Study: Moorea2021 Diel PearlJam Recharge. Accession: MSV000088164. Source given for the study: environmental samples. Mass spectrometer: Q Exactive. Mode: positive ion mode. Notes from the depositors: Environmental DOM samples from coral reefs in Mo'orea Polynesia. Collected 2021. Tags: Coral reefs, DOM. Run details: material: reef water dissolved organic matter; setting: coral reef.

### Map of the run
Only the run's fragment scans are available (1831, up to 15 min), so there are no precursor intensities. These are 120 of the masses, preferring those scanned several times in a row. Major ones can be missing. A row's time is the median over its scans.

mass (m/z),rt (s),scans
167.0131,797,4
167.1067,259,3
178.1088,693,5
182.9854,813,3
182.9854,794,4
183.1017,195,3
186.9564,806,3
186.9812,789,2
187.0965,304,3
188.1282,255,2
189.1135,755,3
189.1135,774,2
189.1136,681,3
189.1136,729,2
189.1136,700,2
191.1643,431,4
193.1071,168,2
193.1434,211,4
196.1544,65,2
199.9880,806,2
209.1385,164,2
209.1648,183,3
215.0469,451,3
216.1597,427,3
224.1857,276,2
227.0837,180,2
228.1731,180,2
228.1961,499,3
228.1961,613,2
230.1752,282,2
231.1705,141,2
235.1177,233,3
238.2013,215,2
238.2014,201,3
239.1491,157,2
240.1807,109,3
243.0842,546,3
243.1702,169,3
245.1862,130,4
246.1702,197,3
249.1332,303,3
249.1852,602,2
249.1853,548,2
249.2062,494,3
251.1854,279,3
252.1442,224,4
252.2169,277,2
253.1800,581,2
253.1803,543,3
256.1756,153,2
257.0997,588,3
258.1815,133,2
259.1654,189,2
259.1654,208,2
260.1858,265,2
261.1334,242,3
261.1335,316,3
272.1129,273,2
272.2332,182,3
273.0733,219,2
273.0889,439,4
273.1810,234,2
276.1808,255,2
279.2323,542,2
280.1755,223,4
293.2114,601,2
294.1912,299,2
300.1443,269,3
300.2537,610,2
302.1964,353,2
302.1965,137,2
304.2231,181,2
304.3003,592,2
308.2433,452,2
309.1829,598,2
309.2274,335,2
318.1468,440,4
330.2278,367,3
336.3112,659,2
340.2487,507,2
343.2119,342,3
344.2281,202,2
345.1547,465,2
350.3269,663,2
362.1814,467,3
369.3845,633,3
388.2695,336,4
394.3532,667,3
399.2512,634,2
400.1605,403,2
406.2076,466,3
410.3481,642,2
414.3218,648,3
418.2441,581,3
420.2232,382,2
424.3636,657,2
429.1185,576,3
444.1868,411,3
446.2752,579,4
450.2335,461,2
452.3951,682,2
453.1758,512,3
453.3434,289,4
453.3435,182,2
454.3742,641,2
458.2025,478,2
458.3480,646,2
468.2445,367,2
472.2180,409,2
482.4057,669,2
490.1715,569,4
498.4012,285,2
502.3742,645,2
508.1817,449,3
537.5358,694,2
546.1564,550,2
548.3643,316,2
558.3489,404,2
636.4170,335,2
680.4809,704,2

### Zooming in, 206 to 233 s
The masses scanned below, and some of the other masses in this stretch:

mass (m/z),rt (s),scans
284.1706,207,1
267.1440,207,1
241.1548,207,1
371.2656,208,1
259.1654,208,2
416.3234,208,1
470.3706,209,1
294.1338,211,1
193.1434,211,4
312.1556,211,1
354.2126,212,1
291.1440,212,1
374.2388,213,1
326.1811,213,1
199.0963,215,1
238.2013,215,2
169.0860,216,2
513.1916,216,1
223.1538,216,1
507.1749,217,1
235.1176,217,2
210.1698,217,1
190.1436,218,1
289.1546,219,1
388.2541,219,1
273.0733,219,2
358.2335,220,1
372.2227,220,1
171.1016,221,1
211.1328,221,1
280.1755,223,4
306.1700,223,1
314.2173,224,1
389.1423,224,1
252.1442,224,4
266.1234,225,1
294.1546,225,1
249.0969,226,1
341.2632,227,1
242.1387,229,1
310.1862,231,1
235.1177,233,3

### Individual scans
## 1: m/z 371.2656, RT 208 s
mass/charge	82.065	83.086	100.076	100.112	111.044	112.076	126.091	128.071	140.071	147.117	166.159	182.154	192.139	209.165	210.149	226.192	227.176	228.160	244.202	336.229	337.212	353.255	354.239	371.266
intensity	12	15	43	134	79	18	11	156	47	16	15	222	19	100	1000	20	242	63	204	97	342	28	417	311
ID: Ion formula C18H35N4O4+; adduct and structure open. Confidence 1.00.
Peak formulas, by exact mass: 371.266 C18H35N4O4+ (precursor); 354.239 C18H32N3O4+ (loss of NH3); 336.229 C18H30N3O3+ (loss of H2O + NH3); 244.202 C12H26N3O2+; 228.160 C12H22NO3+; 227.176 C12H23N2O2+; 210.149 C12H20NO2+; 209.165 C12H21N2O+; 182.154 C11H20NO+; 140.071 C7H10NO2+; 128.071 C6H10NO2+; 111.044 C6H7O2+; 100.112 C6H14N+; 100.076 C5H10NO+

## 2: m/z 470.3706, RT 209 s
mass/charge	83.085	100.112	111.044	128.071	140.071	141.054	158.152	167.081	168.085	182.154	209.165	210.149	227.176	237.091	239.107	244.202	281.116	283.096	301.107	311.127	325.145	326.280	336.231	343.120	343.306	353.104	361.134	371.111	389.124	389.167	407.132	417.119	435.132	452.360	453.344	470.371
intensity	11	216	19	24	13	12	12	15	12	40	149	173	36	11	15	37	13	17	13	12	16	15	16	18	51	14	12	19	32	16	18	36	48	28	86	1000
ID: Ion C24H48N5O4+, likely [M+H]+ of C24H47N5O4; structure open. Confidence 0.94.
Peak formulas, by exact mass: 470.371 C24H48N5O4+ (precursor); 453.344 C24H45N4O4+ (loss of NH3); 452.360 C24H46N5O3+ (loss of H2O); 343.306 C18H39N4O2+; 326.280 C18H36N3O2+; 244.202 C12H26N3O2+; 239.107 C16H15O2+; 237.091 C16H13O2+; 227.176 C12H23N2O2+; 210.149 C12H20NO2+; 209.165 C12H21N2O+; 182.154 C11H20NO+; 167.081 C8H11N2O2+; 141.054 C7H9O3+; 140.071 C7H10NO2+; 128.071 C6H10NO2+; 111.044 C6H7O2+; 100.112 C6H14N+; 83.085 C6H11+

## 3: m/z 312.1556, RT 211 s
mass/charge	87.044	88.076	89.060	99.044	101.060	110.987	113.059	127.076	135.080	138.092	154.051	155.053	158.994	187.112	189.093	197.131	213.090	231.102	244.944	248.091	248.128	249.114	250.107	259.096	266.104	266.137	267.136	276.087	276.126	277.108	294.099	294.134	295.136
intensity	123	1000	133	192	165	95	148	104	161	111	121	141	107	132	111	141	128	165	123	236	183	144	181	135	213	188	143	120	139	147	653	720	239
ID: By mass alone: 154.051 C7H8NO3+, 138.092 C8H12NO+, 127.076 C7H11O2+, 101.060 C5H9O2+, 89.060 C4H9O2+, 88.076 C4H10NO+, 87.044 C4H7O2+.

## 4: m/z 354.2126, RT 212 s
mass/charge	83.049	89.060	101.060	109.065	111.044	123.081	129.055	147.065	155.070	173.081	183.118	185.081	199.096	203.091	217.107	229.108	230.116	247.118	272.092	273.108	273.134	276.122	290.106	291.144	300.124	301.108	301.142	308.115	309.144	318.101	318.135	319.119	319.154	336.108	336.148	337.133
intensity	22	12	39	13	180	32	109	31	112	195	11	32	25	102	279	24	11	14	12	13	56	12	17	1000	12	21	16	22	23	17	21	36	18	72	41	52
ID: Ion C15H32NO8+, likely [M+NH4]+ of C15H28O8; structure open. Confidence 0.98.
Peak formulas, by exact mass: 291.144 C13H23O7+; 273.134 C13H21O6+; 173.081 C8H13O4+; 155.070 C8H11O3+; 129.055 C6H9O3+; 111.044 C6H7O2+

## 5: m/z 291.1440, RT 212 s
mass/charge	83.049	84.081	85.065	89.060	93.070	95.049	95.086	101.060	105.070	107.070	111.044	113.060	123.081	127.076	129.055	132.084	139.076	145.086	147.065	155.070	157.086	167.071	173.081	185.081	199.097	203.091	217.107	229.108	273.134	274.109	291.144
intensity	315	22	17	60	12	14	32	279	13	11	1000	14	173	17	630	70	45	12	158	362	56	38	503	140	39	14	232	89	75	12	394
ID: Ion formula C13H23O7+; adduct and structure open. Confidence 1.00.
Peak formulas, by exact mass: 291.144 C13H23O7+ (precursor); 273.134 C13H21O6+ (loss of H2O); 229.108 C11H17O5+ (loss of C2H6O2); 217.107 C10H17O5+ (loss of C3H6O2); 185.081 C9H13O4+; 173.081 C8H13O4+; 157.086 C8H13O3+; 155.070 C8H11O3+; 147.065 C6H11O4+; 139.076 C8H11O2+; 129.055 C6H9O3+; 123.081 C8H11O+; 111.044 C6H7O2+; 101.060 C5H9O2+; 89.060 C4H9O2+; 83.049 C5H7O+

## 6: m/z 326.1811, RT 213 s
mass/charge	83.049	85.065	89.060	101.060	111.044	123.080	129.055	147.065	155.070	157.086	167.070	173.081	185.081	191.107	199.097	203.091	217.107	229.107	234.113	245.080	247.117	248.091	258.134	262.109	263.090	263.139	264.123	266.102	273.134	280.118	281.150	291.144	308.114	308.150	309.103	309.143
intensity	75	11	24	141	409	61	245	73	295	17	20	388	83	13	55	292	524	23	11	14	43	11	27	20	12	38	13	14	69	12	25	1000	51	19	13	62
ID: Ion C13H28NO8+, likely [M+NH4]+ of C13H24O8; structure open. Confidence 1.00.
Chance of each structure for C13H24O8 [M+NH4]+: O=C(CCCCC(=O)OCC(O)CO)OCCOCCO (0.10); something else (0.90)
Peak formulas, by exact mass: 291.144 C13H23O7+ (loss of H2O + NH3); 273.134 C13H21O6+ (loss of 2 H2O + NH3); 247.117 C11H19O6+; 217.107 C10H17O5+; 199.097 C10H15O4+; 173.081 C8H13O4+; 155.070 C8H11O3+; 147.065 C6H11O4+; 129.055 C6H9O3+; 123.080 C8H11O+; 111.044 C6H7O2+; 101.060 C5H9O2+; 83.049 C5H7O+

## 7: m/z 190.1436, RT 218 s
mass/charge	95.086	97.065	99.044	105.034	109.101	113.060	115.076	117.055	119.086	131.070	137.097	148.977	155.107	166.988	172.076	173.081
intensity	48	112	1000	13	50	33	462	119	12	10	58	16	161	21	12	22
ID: Ion formula C9H20NO3+; adduct and structure open. Confidence 1.00.
Peak formulas, by exact mass: 155.107 C9H15O2+ (loss of H2O + NH3); 137.097 C9H13O+ (loss of 2 H2O + NH3); 117.055 C5H9O3+ (loss of C4H11N); 115.076 C6H11O2+ (loss of C3H9NO); 109.101 C8H13+; 99.044 C5H7O2+; 97.065 C6H9O+; 95.086 C7H11+

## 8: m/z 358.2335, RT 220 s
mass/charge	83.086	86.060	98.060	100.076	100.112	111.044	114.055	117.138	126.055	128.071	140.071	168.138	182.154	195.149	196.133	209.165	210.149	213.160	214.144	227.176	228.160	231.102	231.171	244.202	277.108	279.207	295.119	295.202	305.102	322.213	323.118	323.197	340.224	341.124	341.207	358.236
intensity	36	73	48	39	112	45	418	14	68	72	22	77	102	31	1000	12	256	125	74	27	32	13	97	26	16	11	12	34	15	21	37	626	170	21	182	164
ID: Ion C17H32N3O5+, likely [M+H]+ of C17H31N3O5; structure open. Confidence 0.95.
Peak formulas, by exact mass: 358.236 C17H32N3O5+ (precursor); 341.207 C17H29N2O5+ (loss of NH3); 340.224 C17H30N3O4+ (loss of H2O); 323.197 C17H27N2O4+ (loss of H2O + NH3); 231.171 C11H23N2O3+; 214.144 C11H20NO3+; 213.160 C11H21N2O2+; 210.149 C12H20NO2+; 196.133 C11H18NO2+; 182.154 C11H20NO+; 168.138 C10H18NO+; 128.071 C6H10NO2+; 126.055 C6H8NO2+; 114.055 C5H8NO2+; 111.044 C6H7O2+; 100.112 C6H14N+; 98.060 C5H8NO+; 86.060 C4H8NO+

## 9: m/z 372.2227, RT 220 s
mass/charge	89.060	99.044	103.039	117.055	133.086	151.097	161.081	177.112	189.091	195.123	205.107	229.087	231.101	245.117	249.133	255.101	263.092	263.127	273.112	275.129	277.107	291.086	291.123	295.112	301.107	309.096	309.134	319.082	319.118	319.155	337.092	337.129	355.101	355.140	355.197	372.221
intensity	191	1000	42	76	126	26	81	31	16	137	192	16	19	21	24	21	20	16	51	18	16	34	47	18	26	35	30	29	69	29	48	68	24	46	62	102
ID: Ion C15H34NO9+, likely [M+NH4]+ of C15H30O9; structure open. Confidence 0.97.
Peak formulas, by exact mass: 372.221 C15H34NO9+ (precursor); 355.197 C15H31O9+ (loss of NH3); 195.123 C8H19O5+; 161.081 C7H13O4+; 133.086 C6H13O3+; 117.055 C5H9O3+; 103.039 C4H7O3+; 99.044 C5H7O2+; 89.060 C4H9O2+

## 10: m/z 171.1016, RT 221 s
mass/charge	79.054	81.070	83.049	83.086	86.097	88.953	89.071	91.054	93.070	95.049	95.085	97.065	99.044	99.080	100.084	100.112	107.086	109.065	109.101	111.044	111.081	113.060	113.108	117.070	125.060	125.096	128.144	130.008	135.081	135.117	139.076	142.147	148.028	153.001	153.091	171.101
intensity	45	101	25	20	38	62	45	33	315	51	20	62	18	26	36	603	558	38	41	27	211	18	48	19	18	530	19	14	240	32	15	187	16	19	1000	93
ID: Ion C9H15O3+, likely [M+H]+ of C9H14O3; structure open. A better scan would help confirm this. Confidence 0.90.
Chance of each structure for C9H14O3 [M+H]+: 5-(4-oxopentyl)oxolan-2-one, CC(=O)CCCC1CCC(=O)O1 (0.26); 6-(3-oxobutyl)oxan-2-one, CC(=O)CCC1CCCC(=O)O1 (0.07); something else (0.67)
Peak formulas, by exact mass: 171.101 C9H15O3+ (precursor); 153.091 C9H13O2+ (loss of H2O); 135.081 C9H11O+ (loss of 2 H2O); 125.096 C8H13O+ (loss of CH2O2); 111.081 C7H11O+ (loss of C2H4O2); 109.101 C8H13+ (loss of CH2O3); 107.086 C8H11+ (loss of CH2O2 + H2O); 97.065 C6H9O+ (loss of C3H6O2); 95.049 C6H7O+ (loss of C3H8O2); 93.070 C7H9+ (loss of C2H6O3); 81.070 C6H9+ (loss of C3H6O3); 79.054 C6H7+ (loss of C3H8O3)

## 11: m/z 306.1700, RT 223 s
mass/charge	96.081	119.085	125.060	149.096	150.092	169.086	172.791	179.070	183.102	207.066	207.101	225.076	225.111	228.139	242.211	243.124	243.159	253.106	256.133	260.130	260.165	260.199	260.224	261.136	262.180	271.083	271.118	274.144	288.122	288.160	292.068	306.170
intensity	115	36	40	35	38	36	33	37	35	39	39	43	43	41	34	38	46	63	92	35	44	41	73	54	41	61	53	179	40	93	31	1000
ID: Ion formula C17H24NO4+; adduct and structure open. Confidence 0.99.
Peak formulas, by exact mass: 306.170 C17H24NO4+ (precursor); 288.160 C17H22NO3+ (loss of H2O); 274.144 C16H20NO3+ (loss of CH4O); 262.180 C16H24NO2+ (loss of CO2); 261.136 C15H19NO3+•; 260.165 C16H22NO2+ (loss of CH2O2); 256.133 C16H18NO2+; 228.139 C15H18NO+ (loss of C2H6O3); 225.111 C12H17O4+ (loss of C5H7N); 207.101 C12H15O3+ (loss of C5H9NO); 207.066 C11H11O4+ (loss of C6H13N); 183.102 C10H15O3+; 179.070 C10H11O3+; 169.086 C9H13O3+; 150.092 C9H12NO+; 149.096 C10H13O+; 125.060 C7H9O2+; 119.085 C9H11+; 96.081 C6H10N+

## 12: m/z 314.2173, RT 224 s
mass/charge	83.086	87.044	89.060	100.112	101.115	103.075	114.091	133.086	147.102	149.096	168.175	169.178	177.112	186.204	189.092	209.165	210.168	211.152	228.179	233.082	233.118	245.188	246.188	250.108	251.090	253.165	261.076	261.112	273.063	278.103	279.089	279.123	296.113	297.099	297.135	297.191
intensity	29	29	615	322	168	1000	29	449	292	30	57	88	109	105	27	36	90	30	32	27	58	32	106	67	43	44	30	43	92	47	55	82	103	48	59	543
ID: Ion formula C13H32NO7+; adduct and structure open. Confidence 1.00.
Peak formulas, by exact mass: 297.191 C13H29O7+ (loss of NH3); 253.165 C11H25O6+ (loss of C2H7NO); 168.175 C11H22N+; 147.102 C7H15O3+; 133.086 C6H13O3+; 103.075 C5H11O2+; 89.060 C4H9O2+

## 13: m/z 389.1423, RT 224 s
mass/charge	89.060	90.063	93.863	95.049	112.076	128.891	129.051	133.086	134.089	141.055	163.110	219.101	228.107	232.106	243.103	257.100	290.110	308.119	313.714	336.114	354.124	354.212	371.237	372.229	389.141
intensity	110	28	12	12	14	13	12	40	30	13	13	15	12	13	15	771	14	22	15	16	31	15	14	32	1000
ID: Precursor loses C5H8O4 to 257.100. By mass alone: 89.060 C4H9O2+.

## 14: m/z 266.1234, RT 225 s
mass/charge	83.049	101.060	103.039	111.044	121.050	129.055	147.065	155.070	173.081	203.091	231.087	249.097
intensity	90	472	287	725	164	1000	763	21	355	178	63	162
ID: Ion formula C10H20NO7+; adduct and structure open. Confidence 1.00.
Peak formulas, by exact mass: 249.097 C10H17O7+ (loss of NH3); 231.087 C10H15O6+ (loss of H2O + NH3); 203.091 C9H15O5+ (loss of CH5NO2); 173.081 C8H13O4+ (loss of C2H7NO3); 147.065 C6H11O4+; 129.055 C6H9O3+; 121.050 C4H9O4+; 111.044 C6H7O2+; 103.039 C4H7O3+; 101.060 C5H9O2+; 83.049 C5H7O+

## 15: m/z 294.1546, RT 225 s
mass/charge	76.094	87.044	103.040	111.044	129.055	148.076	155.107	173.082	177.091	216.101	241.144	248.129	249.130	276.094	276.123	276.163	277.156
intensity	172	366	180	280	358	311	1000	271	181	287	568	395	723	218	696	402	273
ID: Ion formula C12H24NO7+; adduct and structure open. A better scan would help confirm this.

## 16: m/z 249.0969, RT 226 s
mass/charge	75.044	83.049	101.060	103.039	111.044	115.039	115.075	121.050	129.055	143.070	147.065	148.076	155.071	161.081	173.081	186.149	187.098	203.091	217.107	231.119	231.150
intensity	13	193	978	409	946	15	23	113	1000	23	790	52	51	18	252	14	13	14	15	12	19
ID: Ion formula C10H17O7+; adduct and structure open. Confidence 1.00.
Peak formulas, by exact mass: 173.081 C8H13O4+ (loss of C2H4O3); 155.071 C8H11O3+ (loss of C2H6O4); 147.065 C6H11O4+; 129.055 C6H9O3+; 121.050 C4H9O4+; 111.044 C6H7O2+; 103.039 C4H7O3+; 101.060 C5H9O2+; 83.049 C5H7O+

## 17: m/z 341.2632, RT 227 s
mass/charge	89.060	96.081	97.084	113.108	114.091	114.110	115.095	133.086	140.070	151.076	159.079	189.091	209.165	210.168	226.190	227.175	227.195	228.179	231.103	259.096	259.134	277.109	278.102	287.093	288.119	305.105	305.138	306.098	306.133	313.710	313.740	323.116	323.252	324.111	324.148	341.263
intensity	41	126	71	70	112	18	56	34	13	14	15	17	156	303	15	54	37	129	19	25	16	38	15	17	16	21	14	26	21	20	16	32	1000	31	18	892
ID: Best ion formula, uncertain: C18H34N3O3+. The selected precursor is its M+1 isotope peak.

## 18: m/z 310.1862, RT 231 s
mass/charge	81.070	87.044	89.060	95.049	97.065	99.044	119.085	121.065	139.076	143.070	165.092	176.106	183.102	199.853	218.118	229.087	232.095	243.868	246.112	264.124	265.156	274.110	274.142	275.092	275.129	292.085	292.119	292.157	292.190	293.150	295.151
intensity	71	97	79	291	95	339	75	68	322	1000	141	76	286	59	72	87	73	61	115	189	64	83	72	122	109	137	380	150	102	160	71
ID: Ion formula C13H28NO7+; adduct and structure open. Another ion of the same compound would help confirm this. Confidence 0.97.
Peak formulas, by exact mass: 183.102 C10H15O3+; 165.092 C10H13O2+; 143.070 C7H11O3+; 139.076 C8H11O2+; 121.065 C8H9O+; 119.085 C9H11+; 99.044 C5H7O2+; 97.065 C6H9O+; 95.049 C6H7O+; 89.060 C4H9O2+; 87.044 C4H7O2+; 81.070 C6H9+

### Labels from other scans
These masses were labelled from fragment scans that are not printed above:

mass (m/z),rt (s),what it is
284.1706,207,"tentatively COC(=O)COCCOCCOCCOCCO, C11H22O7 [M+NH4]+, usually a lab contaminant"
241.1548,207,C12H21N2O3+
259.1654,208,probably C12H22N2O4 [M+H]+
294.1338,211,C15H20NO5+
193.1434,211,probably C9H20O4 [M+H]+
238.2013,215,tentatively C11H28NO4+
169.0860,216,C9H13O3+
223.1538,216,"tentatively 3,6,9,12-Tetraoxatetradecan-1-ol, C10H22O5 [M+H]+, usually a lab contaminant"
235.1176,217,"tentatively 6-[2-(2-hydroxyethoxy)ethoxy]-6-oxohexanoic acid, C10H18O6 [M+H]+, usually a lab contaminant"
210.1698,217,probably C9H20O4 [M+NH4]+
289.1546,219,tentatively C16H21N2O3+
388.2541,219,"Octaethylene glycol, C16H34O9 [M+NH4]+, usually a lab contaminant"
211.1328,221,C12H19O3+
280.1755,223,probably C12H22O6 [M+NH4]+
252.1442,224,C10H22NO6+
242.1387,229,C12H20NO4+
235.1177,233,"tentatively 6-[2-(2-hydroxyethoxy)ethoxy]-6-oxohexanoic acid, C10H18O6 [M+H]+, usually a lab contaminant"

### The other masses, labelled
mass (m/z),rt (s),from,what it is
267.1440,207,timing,"probably [M+H]+ of the molecule that gives 284.1706 (tentatively COC(=O)COCCOCCOCCOCCO), usually a lab contaminant"
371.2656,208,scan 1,C18H35N4O4+
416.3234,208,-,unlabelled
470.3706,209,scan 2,probably C24H47N5O4 [M+H]+
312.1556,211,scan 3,unlabelled
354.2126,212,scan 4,probably C15H28O8 [M+NH4]+
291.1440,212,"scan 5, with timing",probably [M+H-H2O]+ of the molecule that gives 326.1811 (C13H24O8)
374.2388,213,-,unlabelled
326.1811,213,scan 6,probably C13H24O8 [M+NH4]+
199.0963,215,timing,"probably [M+H-2H2O]+ of the molecule that gives 235.1176 (C10H18O6), usually a lab contaminant"
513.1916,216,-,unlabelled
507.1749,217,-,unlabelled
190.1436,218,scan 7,C9H20NO3+
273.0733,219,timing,"probably [M+K]+ of the molecule that gives 235.1176 (C10H18O6), usually a lab contaminant"
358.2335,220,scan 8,probably C17H31N3O5 [M+H]+
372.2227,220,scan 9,probably C15H30O9 [M+NH4]+
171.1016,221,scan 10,probably C9H14O3 [M+H]+
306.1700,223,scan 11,C17H24NO4+
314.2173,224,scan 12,C13H32NO7+
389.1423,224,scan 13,unlabelled
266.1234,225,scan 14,C10H20NO7+
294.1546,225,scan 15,probably C12H24NO7+
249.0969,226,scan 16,C10H17O7+
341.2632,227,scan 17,perhaps an isotope peak of C18H34N3O3+
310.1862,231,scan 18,probably C13H28NO7+

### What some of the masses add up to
- At 207 s, 2 masses probably come from one molecule, tentatively COC(=O)COCCOCCOCCOCCO (C11H22O7), usually a lab contaminant: 284.1706 [M+NH4]+ and 267.1440 [M+H]+.
- At 213 s, 2 masses probably come from one molecule, C13H24O8: 326.1811 [M+NH4]+ and 291.1440 [M+H-H2O]+.
- At 217 s, 3 masses probably come from one molecule, tentatively 6-[2-(2-hydroxyethoxy)ethoxy]-6-oxohexanoic acid (C10H18O6), usually a lab contaminant: 235.1176 [M+H]+, 273.0733 [M+K]+ and 199.0963 [M+H-2H2O]+.